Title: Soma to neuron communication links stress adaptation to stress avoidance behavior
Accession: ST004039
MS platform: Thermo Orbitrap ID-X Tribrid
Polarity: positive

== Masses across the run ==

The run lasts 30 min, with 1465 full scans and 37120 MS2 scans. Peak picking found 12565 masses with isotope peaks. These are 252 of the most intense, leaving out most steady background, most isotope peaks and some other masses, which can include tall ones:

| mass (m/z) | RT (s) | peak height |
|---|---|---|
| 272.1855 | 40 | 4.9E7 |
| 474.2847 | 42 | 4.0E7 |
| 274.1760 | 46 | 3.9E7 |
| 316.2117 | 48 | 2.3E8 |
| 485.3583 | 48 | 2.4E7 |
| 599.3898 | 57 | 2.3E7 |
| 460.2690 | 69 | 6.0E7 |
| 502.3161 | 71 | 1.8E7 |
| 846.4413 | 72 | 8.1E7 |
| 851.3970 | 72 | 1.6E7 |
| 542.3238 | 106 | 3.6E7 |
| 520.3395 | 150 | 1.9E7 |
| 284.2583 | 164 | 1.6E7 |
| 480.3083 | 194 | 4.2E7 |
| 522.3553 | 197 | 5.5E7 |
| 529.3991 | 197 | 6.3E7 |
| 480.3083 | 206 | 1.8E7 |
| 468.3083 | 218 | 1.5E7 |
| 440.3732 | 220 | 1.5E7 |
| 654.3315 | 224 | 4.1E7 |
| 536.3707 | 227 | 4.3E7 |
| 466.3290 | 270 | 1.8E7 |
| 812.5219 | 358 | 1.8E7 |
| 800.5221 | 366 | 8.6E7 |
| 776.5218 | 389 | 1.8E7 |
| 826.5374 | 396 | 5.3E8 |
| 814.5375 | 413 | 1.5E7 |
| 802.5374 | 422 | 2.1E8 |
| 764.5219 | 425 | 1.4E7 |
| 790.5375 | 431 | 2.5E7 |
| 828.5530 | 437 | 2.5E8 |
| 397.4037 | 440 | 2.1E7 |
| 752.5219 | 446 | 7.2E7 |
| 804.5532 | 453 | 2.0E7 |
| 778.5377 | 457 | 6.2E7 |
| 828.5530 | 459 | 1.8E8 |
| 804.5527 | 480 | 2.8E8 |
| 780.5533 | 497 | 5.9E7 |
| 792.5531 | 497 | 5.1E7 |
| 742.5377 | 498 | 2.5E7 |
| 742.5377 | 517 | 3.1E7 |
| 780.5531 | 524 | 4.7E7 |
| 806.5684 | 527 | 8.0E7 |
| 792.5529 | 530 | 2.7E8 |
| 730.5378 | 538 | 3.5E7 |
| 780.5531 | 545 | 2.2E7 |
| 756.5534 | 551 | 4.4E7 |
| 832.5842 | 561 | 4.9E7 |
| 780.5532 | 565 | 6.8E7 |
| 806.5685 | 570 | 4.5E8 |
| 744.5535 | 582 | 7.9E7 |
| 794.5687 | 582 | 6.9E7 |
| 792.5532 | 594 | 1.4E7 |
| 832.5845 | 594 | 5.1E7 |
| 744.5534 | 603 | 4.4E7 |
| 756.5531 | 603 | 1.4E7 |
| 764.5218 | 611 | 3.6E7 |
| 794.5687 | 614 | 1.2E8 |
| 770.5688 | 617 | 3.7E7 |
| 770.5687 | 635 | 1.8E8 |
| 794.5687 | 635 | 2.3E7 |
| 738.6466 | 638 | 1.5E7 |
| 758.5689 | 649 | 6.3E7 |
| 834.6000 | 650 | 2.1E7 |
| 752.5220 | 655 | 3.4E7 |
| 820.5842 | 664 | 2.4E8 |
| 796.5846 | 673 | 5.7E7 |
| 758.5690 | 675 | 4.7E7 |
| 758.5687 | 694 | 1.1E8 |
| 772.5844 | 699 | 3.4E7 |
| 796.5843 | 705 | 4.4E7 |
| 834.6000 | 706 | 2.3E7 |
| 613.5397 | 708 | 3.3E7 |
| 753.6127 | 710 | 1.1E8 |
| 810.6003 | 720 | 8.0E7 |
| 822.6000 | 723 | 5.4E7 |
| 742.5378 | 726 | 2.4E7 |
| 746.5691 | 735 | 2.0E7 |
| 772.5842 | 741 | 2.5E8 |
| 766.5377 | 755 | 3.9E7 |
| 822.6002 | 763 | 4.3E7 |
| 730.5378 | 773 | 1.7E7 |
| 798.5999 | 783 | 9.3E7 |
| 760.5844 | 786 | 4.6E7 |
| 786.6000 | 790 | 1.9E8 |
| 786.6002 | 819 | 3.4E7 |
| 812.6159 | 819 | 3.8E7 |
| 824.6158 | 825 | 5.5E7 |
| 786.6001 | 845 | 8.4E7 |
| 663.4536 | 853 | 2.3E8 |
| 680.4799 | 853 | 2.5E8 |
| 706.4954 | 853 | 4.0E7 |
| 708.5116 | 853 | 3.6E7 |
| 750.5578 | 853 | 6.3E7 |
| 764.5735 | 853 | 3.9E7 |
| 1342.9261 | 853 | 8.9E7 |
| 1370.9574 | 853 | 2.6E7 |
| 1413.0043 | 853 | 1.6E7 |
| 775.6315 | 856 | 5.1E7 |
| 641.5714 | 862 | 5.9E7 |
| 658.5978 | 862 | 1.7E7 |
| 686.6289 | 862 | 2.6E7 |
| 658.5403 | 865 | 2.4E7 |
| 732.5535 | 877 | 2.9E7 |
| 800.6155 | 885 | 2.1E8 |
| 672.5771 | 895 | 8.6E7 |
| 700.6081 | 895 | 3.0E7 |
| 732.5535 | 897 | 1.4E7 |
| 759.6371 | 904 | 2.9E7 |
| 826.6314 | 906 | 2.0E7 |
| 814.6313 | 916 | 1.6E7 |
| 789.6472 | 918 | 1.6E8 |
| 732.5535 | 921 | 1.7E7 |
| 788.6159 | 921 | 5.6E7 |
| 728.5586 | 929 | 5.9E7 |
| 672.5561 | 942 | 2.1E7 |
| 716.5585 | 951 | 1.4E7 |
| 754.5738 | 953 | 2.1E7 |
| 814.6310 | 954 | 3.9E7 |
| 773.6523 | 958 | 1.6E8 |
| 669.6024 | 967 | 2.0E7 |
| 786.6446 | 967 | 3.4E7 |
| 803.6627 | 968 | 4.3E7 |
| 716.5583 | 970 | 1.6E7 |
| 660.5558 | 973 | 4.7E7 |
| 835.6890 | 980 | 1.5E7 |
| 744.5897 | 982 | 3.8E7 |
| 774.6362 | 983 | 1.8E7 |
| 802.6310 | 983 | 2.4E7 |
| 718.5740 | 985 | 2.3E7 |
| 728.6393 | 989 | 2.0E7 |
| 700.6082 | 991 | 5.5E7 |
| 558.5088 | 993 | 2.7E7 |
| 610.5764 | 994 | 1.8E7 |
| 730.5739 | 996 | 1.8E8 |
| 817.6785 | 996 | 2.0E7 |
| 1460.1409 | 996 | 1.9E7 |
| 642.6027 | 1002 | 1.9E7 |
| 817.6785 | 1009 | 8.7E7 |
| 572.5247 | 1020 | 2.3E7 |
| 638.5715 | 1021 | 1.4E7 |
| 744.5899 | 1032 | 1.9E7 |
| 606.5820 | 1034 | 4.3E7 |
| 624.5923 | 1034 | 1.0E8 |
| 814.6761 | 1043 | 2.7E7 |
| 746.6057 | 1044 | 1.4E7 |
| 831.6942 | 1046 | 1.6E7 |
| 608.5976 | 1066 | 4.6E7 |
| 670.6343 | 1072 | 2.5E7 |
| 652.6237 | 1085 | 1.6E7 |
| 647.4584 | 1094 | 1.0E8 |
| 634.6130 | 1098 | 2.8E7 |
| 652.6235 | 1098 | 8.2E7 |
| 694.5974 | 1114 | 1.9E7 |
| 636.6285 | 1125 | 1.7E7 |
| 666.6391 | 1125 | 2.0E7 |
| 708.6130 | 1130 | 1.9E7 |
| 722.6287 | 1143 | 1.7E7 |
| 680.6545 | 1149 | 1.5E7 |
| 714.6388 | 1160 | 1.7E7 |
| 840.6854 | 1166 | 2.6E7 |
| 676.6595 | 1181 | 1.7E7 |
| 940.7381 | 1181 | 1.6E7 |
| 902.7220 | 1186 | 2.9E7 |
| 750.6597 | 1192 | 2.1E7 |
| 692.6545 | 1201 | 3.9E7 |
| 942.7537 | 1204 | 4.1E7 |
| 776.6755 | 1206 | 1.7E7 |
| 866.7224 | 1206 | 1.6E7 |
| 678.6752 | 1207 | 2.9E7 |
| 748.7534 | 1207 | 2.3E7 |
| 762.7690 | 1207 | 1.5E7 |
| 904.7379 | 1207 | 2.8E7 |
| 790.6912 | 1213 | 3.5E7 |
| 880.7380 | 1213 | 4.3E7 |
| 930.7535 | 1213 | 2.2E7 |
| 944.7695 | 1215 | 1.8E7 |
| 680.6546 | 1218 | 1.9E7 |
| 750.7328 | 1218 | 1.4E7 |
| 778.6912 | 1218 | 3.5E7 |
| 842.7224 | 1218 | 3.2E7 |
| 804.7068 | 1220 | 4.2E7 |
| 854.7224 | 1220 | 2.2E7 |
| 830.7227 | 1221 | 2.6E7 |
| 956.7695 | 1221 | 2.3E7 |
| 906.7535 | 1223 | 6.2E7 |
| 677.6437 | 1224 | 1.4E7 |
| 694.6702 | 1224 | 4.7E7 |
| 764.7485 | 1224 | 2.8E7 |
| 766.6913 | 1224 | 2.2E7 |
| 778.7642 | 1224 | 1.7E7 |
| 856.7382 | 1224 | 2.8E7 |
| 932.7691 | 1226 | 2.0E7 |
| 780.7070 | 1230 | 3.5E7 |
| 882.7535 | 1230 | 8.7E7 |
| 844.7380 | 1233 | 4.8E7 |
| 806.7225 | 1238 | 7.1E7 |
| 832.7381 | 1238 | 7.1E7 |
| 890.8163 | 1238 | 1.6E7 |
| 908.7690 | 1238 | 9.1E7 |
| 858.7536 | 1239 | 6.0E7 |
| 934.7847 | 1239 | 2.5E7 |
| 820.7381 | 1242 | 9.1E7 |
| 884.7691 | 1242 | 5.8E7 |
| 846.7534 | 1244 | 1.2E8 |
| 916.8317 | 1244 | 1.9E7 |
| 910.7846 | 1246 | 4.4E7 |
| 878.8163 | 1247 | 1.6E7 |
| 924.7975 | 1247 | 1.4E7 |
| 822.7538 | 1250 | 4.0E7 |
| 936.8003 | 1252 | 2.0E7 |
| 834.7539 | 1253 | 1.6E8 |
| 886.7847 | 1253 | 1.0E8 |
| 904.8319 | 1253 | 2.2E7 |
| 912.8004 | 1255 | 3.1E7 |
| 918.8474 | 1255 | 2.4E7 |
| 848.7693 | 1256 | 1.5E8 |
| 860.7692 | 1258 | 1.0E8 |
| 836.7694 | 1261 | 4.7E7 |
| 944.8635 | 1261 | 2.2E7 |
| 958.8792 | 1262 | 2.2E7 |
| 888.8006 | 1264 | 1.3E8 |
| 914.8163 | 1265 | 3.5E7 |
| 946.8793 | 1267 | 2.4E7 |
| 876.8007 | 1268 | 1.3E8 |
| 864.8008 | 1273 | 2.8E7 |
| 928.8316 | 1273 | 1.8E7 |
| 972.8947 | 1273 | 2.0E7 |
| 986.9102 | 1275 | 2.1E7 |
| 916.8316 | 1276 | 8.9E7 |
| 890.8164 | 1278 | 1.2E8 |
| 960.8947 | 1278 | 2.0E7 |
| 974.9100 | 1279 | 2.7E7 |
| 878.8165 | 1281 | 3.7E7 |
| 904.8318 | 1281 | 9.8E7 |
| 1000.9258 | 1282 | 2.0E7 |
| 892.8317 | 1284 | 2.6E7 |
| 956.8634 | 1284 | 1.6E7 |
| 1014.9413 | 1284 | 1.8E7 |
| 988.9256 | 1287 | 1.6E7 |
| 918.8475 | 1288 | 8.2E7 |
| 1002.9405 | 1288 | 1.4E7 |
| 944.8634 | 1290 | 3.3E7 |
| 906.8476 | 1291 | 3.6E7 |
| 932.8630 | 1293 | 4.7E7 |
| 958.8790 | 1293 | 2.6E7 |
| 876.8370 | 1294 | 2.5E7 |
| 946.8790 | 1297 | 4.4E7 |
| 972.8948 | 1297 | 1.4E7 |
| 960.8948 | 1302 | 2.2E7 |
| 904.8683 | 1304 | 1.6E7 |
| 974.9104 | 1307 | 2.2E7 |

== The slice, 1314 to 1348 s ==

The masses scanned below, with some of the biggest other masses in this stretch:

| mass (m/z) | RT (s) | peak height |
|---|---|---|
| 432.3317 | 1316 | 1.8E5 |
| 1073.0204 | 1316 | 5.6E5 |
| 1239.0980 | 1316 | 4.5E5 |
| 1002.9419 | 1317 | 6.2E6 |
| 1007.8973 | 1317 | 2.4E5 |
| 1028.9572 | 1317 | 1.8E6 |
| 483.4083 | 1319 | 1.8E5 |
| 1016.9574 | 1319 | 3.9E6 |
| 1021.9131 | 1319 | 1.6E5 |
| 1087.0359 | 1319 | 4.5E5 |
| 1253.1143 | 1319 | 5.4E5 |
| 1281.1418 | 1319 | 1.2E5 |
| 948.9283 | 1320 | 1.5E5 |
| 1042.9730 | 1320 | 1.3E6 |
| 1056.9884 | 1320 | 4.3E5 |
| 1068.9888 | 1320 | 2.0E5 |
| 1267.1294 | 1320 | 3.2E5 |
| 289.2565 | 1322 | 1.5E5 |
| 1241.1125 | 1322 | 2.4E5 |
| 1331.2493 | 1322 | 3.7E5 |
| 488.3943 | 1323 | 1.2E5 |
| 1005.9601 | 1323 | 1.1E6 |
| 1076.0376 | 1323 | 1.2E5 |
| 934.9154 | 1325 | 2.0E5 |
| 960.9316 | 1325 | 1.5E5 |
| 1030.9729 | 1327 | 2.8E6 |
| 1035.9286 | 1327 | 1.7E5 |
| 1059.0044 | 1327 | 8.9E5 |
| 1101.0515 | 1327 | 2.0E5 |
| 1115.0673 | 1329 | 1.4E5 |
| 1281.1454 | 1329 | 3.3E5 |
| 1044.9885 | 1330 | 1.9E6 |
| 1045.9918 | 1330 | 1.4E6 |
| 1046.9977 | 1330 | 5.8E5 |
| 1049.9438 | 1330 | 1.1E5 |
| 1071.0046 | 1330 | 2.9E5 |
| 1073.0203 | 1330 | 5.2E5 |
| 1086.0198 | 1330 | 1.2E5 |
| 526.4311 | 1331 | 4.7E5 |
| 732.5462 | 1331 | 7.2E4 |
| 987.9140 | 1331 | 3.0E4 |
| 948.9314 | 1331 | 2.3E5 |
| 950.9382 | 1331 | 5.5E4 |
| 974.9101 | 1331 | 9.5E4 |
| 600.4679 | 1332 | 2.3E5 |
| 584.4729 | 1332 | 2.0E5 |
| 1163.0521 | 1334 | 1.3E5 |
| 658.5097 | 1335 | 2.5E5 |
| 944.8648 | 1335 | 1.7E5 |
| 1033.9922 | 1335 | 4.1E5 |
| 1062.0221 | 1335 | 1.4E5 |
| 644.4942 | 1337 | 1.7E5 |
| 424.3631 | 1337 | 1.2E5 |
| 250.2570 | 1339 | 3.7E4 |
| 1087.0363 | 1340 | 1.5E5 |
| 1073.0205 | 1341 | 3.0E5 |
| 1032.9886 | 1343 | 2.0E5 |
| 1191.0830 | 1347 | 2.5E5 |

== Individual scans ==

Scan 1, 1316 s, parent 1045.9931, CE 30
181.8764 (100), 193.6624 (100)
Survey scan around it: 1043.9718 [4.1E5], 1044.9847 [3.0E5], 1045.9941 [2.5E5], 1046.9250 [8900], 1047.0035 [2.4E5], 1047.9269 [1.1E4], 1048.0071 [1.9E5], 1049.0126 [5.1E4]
Ion formula probably C67H130NO6+. The selected precursor is its M+1 isotope peak.

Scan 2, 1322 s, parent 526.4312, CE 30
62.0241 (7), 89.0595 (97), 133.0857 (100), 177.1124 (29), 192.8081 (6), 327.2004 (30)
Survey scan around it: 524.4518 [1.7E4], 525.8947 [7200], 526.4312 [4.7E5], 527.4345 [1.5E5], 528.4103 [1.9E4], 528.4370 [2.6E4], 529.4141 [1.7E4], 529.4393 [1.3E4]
C27H60NO8+; most likely C27H56O8 as [M+NH4]+. No structure assigned. Estimated probability 0.98. Likely class: Organooxygen compounds.
Structure candidates for C27H56O8 [M+NH4]+, most likely first:
CCCCCCCCCCCCCOCCOCCOCCOCCOCCOCCOCCO (19%)
CCCCCCCCCCCC(C)OCCOCCOCCOCCOCCOCCOCCO (in silico) (10%)
none of these (71%)
Annotated peaks:
327.2004 C14H31O8+

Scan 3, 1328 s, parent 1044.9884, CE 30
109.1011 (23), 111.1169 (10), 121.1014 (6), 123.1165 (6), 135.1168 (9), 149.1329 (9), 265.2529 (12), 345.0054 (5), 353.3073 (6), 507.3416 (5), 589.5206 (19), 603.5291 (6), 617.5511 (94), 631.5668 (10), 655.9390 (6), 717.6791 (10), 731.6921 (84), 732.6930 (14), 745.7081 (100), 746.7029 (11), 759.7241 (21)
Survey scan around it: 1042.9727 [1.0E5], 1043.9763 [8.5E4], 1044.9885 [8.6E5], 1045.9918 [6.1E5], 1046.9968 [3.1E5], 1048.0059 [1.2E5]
Ion formula C67H130NO6+; adduct and structure open.

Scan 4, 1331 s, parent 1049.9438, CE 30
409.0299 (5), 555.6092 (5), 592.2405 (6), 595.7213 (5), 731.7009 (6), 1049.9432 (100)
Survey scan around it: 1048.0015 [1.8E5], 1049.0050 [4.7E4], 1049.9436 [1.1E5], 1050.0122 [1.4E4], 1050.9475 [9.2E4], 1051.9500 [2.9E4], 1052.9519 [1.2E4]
Ion formula probably C67H126NaO6+. Another ion of the same compound would help confirm this.

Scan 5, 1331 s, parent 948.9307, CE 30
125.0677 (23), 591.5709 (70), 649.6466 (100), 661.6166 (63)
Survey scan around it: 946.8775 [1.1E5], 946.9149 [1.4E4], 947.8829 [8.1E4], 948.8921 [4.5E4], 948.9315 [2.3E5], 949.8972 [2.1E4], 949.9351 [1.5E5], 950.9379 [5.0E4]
Ion formula probably C61H122NO5+.
Annotated peaks:
591.5709 C39H75O3+
649.6466 C43H85O3+

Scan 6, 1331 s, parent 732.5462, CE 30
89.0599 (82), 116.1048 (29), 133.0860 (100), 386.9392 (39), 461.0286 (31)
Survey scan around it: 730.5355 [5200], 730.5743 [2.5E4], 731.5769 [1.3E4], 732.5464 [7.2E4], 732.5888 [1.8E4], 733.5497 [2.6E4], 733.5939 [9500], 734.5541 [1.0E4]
[M+NH4]+ of C36H74O13; a weak lead is CCCCCCCCCCCCOCCOCCOCCOCCOCCOCCOCCOCCOCCOCCOCCOCCO or something close to it. Estimated probability 0.50.
Structure candidates for C36H74O13 [M+NH4]+, most likely first:
CCCCCCCCCCCCOCCOCCOCCOCCOCCOCCOCCOCCOCCOCCOCCOCCO (29%)
none of these (71%)
Annotated peaks:
89.0599 C4H9O2+
133.0860 C6H13O3+

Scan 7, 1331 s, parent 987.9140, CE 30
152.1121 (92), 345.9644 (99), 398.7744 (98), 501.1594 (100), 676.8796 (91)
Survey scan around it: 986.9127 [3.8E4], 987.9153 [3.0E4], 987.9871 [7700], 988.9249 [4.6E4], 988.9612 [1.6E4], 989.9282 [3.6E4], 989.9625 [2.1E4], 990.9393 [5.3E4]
Ion formula probably C63H120NO6+. The selected precursor is its M+1 isotope peak.

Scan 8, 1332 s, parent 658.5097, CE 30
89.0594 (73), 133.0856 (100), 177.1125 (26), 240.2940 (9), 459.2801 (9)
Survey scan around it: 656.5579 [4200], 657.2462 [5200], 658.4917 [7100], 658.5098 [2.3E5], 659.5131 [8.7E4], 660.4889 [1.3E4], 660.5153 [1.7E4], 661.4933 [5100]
C33H72NO11+; most likely C33H68O11 as [M+NH4]+. No structure assigned. Estimated probability 0.78. Likely class: Organooxygen compounds.
Structure candidates for C33H68O11 [M+NH4]+, most likely first:
C13-Alcohol-10-ethoxylate, CCCCCCCCCCCCCOCCOCCOCCOCCOCCOCCOCCOCCOCCOCCO (23%)
CCCCCCCCCCCC(C)OCCOCCOCCOCCOCCOCCOCCOCCOCCOCCO (20%)
CC(C)CCCCCCCCCCOCCOCCOCCOCCOCCOCCOCCOCCOCCOCCO (5%)
none of these (52%)
Annotated peaks:
89.0594 C4H9O2+
133.0856 C6H13O3+
177.1125 C8H17O4+
459.2801 C20H43O11+

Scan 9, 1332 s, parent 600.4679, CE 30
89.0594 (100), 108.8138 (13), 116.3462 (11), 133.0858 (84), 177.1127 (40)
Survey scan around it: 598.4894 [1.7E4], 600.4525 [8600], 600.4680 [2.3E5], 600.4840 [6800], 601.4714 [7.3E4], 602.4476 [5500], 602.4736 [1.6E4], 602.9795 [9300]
[M+NH4]+ of C30H62O10; probably Polidocanol, CCCCCCCCCCCCOCCOCCOCCOCCOCCOCCOCCOCCOCCO or a near isomer. Estimated probability 0.88.
Annotated peaks:
89.0594 C4H9O2+
133.0858 C6H13O3+
177.1127 C8H17O4+

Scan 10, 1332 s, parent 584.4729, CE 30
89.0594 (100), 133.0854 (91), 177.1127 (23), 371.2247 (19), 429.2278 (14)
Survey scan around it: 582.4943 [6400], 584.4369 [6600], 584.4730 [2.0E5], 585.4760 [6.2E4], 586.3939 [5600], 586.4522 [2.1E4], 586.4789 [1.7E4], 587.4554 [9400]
[M+NH4]+ of C30H62O9; a weak lead is CCCCCCCCCCCCCCOCCOCCOCCOCCOCCOCCOCCOCCO or something close to it. Estimated probability 0.60. Likely class: Organooxygen compounds.
Annotated peaks:
89.0594 C4H9O2+
133.0854 C6H13O3+
177.1127 C8H17O4+

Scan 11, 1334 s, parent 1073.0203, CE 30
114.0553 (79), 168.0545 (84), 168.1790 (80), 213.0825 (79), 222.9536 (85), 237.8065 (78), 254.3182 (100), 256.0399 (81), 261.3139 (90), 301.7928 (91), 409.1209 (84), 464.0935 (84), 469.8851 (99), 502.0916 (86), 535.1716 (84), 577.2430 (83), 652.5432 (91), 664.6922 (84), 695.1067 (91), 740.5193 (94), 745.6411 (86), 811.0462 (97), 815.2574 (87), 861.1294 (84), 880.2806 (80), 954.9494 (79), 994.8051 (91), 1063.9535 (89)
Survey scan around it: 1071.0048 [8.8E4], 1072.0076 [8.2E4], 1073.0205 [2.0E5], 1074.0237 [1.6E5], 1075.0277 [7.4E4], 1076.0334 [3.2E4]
Ion formula probably C69H134NO6+. This scan alone may not settle the call. Much of the strong signal is not assigned to this ion.

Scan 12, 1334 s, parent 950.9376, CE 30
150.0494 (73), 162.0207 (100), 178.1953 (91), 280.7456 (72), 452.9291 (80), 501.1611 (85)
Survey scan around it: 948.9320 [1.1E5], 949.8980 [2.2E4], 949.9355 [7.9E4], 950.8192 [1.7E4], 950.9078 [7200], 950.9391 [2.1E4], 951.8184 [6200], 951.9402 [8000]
Ion formula probably C61H122NO5+. The selected precursor is its M+2 isotope peak. The spectrum may be mixed.

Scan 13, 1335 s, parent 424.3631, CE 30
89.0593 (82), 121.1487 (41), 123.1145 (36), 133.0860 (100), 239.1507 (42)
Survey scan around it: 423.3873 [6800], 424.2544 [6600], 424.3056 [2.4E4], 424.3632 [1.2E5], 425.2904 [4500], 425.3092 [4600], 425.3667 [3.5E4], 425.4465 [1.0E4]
[M+NH4]+ of C22H46O6; a weak lead is Laureth-5, CCCCCCCCCCCCOCCOCCOCCOCCOCCO or something close to it. Estimated probability 0.67.

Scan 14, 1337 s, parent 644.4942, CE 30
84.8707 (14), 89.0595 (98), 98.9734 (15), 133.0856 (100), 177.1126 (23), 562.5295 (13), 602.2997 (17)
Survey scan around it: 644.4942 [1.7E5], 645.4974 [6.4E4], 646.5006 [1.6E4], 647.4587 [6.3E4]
C32H70NO11+; most likely C32H66O11 as [M+NH4]+. No structure assigned. Estimated probability 0.85. Likely class: Organooxygen compounds.
Structure candidates for C32H66O11 [M+NH4]+, most likely first:
CCCCCCCCCCCCOCCOCCOCCOCCOCCOCCOCCOCCOCCOCCO (37%)
CC(C)CC(C)CC(CC(C)C)OCCOCCOCCOCCOCCOCCOCCOCCOCCOCCO (6%)
CCCCCCCCCCC(C)OCCOCCOCCOCCOCCOCCOCCOCCOCCOCCO (in silico) (4%)
none of these (53%)
Annotated peaks:
89.0595 C4H9O2+
133.0856 C6H13O3+
177.1126 C8H17O4+

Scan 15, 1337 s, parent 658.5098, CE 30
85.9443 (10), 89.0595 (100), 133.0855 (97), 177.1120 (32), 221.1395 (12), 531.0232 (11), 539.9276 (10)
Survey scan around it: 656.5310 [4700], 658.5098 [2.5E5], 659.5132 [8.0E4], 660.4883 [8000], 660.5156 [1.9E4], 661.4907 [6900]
C33H72NO11+; most likely C33H68O11 as [M+NH4]+. No structure assigned. Estimated probability 0.76. Likely class: Organooxygen compounds.
Structure candidates for C33H68O11 [M+NH4]+, most likely first:
C13-Alcohol-10-ethoxylate, CCCCCCCCCCCCCOCCOCCOCCOCCOCCOCCOCCOCCOCCOCCO (23%)
CCCCCCCCCCCC(C)OCCOCCOCCOCCOCCOCCOCCOCCOCCOCCO (20%)
CC(C)CCCCCCCCCCOCCOCCOCCOCCOCCOCCOCCOCCOCCOCCO (5%)
none of these (52%)
Annotated peaks:
89.0595 C4H9O2+
133.0855 C6H13O3+
177.1120 C8H17O4+

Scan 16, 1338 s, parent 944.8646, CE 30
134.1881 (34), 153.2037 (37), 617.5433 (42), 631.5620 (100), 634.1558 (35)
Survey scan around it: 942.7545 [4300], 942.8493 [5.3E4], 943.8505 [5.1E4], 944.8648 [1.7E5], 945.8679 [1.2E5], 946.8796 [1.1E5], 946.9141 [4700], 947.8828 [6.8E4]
Ion formula probably C60H114NO6+.

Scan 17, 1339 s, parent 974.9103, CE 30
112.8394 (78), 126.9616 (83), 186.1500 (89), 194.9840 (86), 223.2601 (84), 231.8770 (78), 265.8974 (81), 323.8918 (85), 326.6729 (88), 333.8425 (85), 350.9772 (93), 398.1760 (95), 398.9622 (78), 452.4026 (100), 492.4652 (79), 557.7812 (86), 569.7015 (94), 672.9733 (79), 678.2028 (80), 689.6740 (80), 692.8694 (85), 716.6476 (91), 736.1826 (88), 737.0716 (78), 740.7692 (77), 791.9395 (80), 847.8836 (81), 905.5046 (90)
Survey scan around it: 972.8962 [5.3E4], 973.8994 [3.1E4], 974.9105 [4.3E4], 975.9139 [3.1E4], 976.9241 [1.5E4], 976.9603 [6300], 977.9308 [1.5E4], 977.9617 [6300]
Ion formula probably C62H120NO6+. Much of the strong signal is not assigned to this ion.

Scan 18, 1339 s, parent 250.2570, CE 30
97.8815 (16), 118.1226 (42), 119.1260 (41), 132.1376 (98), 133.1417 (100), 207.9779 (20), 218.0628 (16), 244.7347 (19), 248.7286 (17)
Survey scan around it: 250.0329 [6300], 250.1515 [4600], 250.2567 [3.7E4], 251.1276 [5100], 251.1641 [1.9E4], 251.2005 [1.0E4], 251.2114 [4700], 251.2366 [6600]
Unassigned.

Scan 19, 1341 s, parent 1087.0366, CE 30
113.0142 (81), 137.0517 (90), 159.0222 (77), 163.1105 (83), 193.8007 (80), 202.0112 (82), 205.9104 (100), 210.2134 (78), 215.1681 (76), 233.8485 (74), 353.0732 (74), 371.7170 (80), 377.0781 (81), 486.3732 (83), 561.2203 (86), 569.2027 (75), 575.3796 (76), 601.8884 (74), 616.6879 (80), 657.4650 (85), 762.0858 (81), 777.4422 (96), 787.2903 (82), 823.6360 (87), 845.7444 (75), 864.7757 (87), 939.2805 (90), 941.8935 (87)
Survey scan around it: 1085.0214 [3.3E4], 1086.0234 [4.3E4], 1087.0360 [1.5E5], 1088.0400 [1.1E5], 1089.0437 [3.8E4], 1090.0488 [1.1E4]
Ion formula probably C70H136NO6+. This scan alone may not settle the call. Much of the strong signal is not assigned to this ion.

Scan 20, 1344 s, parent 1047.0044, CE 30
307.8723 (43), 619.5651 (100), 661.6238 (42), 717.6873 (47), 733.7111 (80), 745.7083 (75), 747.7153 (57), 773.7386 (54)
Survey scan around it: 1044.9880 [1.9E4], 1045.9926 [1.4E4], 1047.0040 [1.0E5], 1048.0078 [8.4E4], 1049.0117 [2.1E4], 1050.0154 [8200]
C67H132NO6+; most likely C67H128O6 as [M+NH4]+. No structure assigned.

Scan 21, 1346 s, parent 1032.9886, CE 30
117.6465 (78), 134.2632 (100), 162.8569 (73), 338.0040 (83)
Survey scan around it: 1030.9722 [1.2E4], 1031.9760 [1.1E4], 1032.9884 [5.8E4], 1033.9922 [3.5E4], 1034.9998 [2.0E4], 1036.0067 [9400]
Ion formula C66H130NO6+; adduct and structure open. This scan alone may not settle the call. Much of the strong signal is not assigned to this ion.

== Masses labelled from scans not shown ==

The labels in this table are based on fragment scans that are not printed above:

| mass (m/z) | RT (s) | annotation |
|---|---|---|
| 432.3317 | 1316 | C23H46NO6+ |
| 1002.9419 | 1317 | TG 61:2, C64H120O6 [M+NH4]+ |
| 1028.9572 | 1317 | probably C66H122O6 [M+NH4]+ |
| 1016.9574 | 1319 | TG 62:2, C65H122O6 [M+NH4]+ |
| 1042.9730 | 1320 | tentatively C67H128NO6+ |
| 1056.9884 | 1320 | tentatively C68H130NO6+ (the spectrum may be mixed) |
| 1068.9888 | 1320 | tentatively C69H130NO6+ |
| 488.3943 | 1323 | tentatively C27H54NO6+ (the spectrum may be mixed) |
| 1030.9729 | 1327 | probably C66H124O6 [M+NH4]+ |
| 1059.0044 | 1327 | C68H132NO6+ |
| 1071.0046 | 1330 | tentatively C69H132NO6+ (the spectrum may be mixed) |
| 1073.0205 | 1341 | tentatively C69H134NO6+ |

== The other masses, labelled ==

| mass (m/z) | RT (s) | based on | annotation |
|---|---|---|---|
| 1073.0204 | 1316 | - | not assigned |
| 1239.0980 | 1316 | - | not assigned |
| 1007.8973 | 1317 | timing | probably [M+Na]+ of the molecule that gives 1002.9419 (TG 61:2) |
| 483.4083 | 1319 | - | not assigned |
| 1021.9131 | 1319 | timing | probably [M+Na]+ of the molecule that gives 1016.9574 (TG 62:2) |
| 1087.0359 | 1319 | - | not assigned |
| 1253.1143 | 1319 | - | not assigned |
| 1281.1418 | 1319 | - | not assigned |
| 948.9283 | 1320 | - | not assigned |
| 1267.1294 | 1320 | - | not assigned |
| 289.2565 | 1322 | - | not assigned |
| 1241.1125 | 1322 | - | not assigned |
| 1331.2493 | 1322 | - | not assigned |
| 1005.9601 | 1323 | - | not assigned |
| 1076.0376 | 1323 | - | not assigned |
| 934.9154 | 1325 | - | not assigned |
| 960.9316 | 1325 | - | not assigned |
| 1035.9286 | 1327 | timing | probably [M+Na]+ of the molecule that gives 1030.9729 (C66H124O6) |
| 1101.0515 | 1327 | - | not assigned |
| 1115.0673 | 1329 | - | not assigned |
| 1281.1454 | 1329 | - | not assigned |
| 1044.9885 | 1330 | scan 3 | probably C67H130NO6+ |
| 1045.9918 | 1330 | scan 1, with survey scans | probably an isotope peak of 1044.9885 |
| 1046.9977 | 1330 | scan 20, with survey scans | probably an isotope peak of 1044.9885, and not the ion that its scan alone suggests |
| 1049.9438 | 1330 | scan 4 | tentatively C67H126NaO6+ |
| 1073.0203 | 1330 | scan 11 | tentatively C69H134NO6+ (the spectrum may be mixed) |
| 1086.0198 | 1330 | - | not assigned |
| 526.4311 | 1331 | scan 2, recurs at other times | probably C27H56O8 [M+NH4]+ (perhaps background, or a peak's tail) |
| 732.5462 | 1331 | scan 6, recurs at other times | tentatively CCCCCCCCCCCCOCCOCCOCCOCCOCCOCCOCCOCCOCCOCCOCCOCCO or an isomer, C36H74O13 [M+NH4]+, usually a lab contaminant (perhaps background, or a peak's tail) |
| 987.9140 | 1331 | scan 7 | perhaps an isotope peak of C63H120NO6+ |
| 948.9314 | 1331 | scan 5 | tentatively C61H122NO5+ |
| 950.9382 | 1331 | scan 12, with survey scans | probably an isotope peak of 948.9314 |
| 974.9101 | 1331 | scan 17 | tentatively C62H120NO6+ (the spectrum may be mixed) |
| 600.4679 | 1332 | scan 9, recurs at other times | likely Polidocanol or an isomer, C30H62O10 [M+NH4]+, usually a lab contaminant (perhaps background, or a peak's tail) |
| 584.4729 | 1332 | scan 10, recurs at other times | tentatively CCCCCCCCCCCCCCOCCOCCOCCOCCOCCOCCOCCOCCO or an isomer, C30H62O9 [M+NH4]+, usually a lab contaminant (perhaps background, or a peak's tail) |
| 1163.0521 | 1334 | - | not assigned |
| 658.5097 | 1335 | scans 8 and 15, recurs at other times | probably C33H68O11 [M+NH4]+ (perhaps background, or a peak's tail) |
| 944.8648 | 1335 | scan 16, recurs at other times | tentatively C60H114NO6+ (perhaps background, or a peak's tail) |
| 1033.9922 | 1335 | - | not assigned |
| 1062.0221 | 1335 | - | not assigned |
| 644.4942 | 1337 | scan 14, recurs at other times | probably C32H66O11 [M+NH4]+ (perhaps background, or a peak's tail) |
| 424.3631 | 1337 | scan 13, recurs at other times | tentatively Laureth-5 or an isomer, C22H46O6 [M+NH4]+, usually a lab contaminant (perhaps background, or a peak's tail) |
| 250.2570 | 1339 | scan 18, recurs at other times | not assigned (perhaps background, or a peak's tail) |
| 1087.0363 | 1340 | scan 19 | tentatively C70H136NO6+ (the spectrum may be mixed) |
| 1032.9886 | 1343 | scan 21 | probably C66H130NO6+ (the spectrum may be mixed) |
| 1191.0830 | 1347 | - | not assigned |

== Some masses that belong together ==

- At 1317 s, 2 masses probably come from one molecule, TG 61:2 (C64H120O6): 1002.9419 [M+NH4]+ and 1007.8973 [M+Na]+.
- At 1319 s, 2 masses probably come from one molecule, TG 62:2 (C65H122O6): 1016.9574 [M+NH4]+ and 1021.9131 [M+Na]+.
- At 1327 s, 2 masses probably come from one molecule, C66H124O6: 1030.9729 [M+NH4]+ and 1035.9286 [M+Na]+.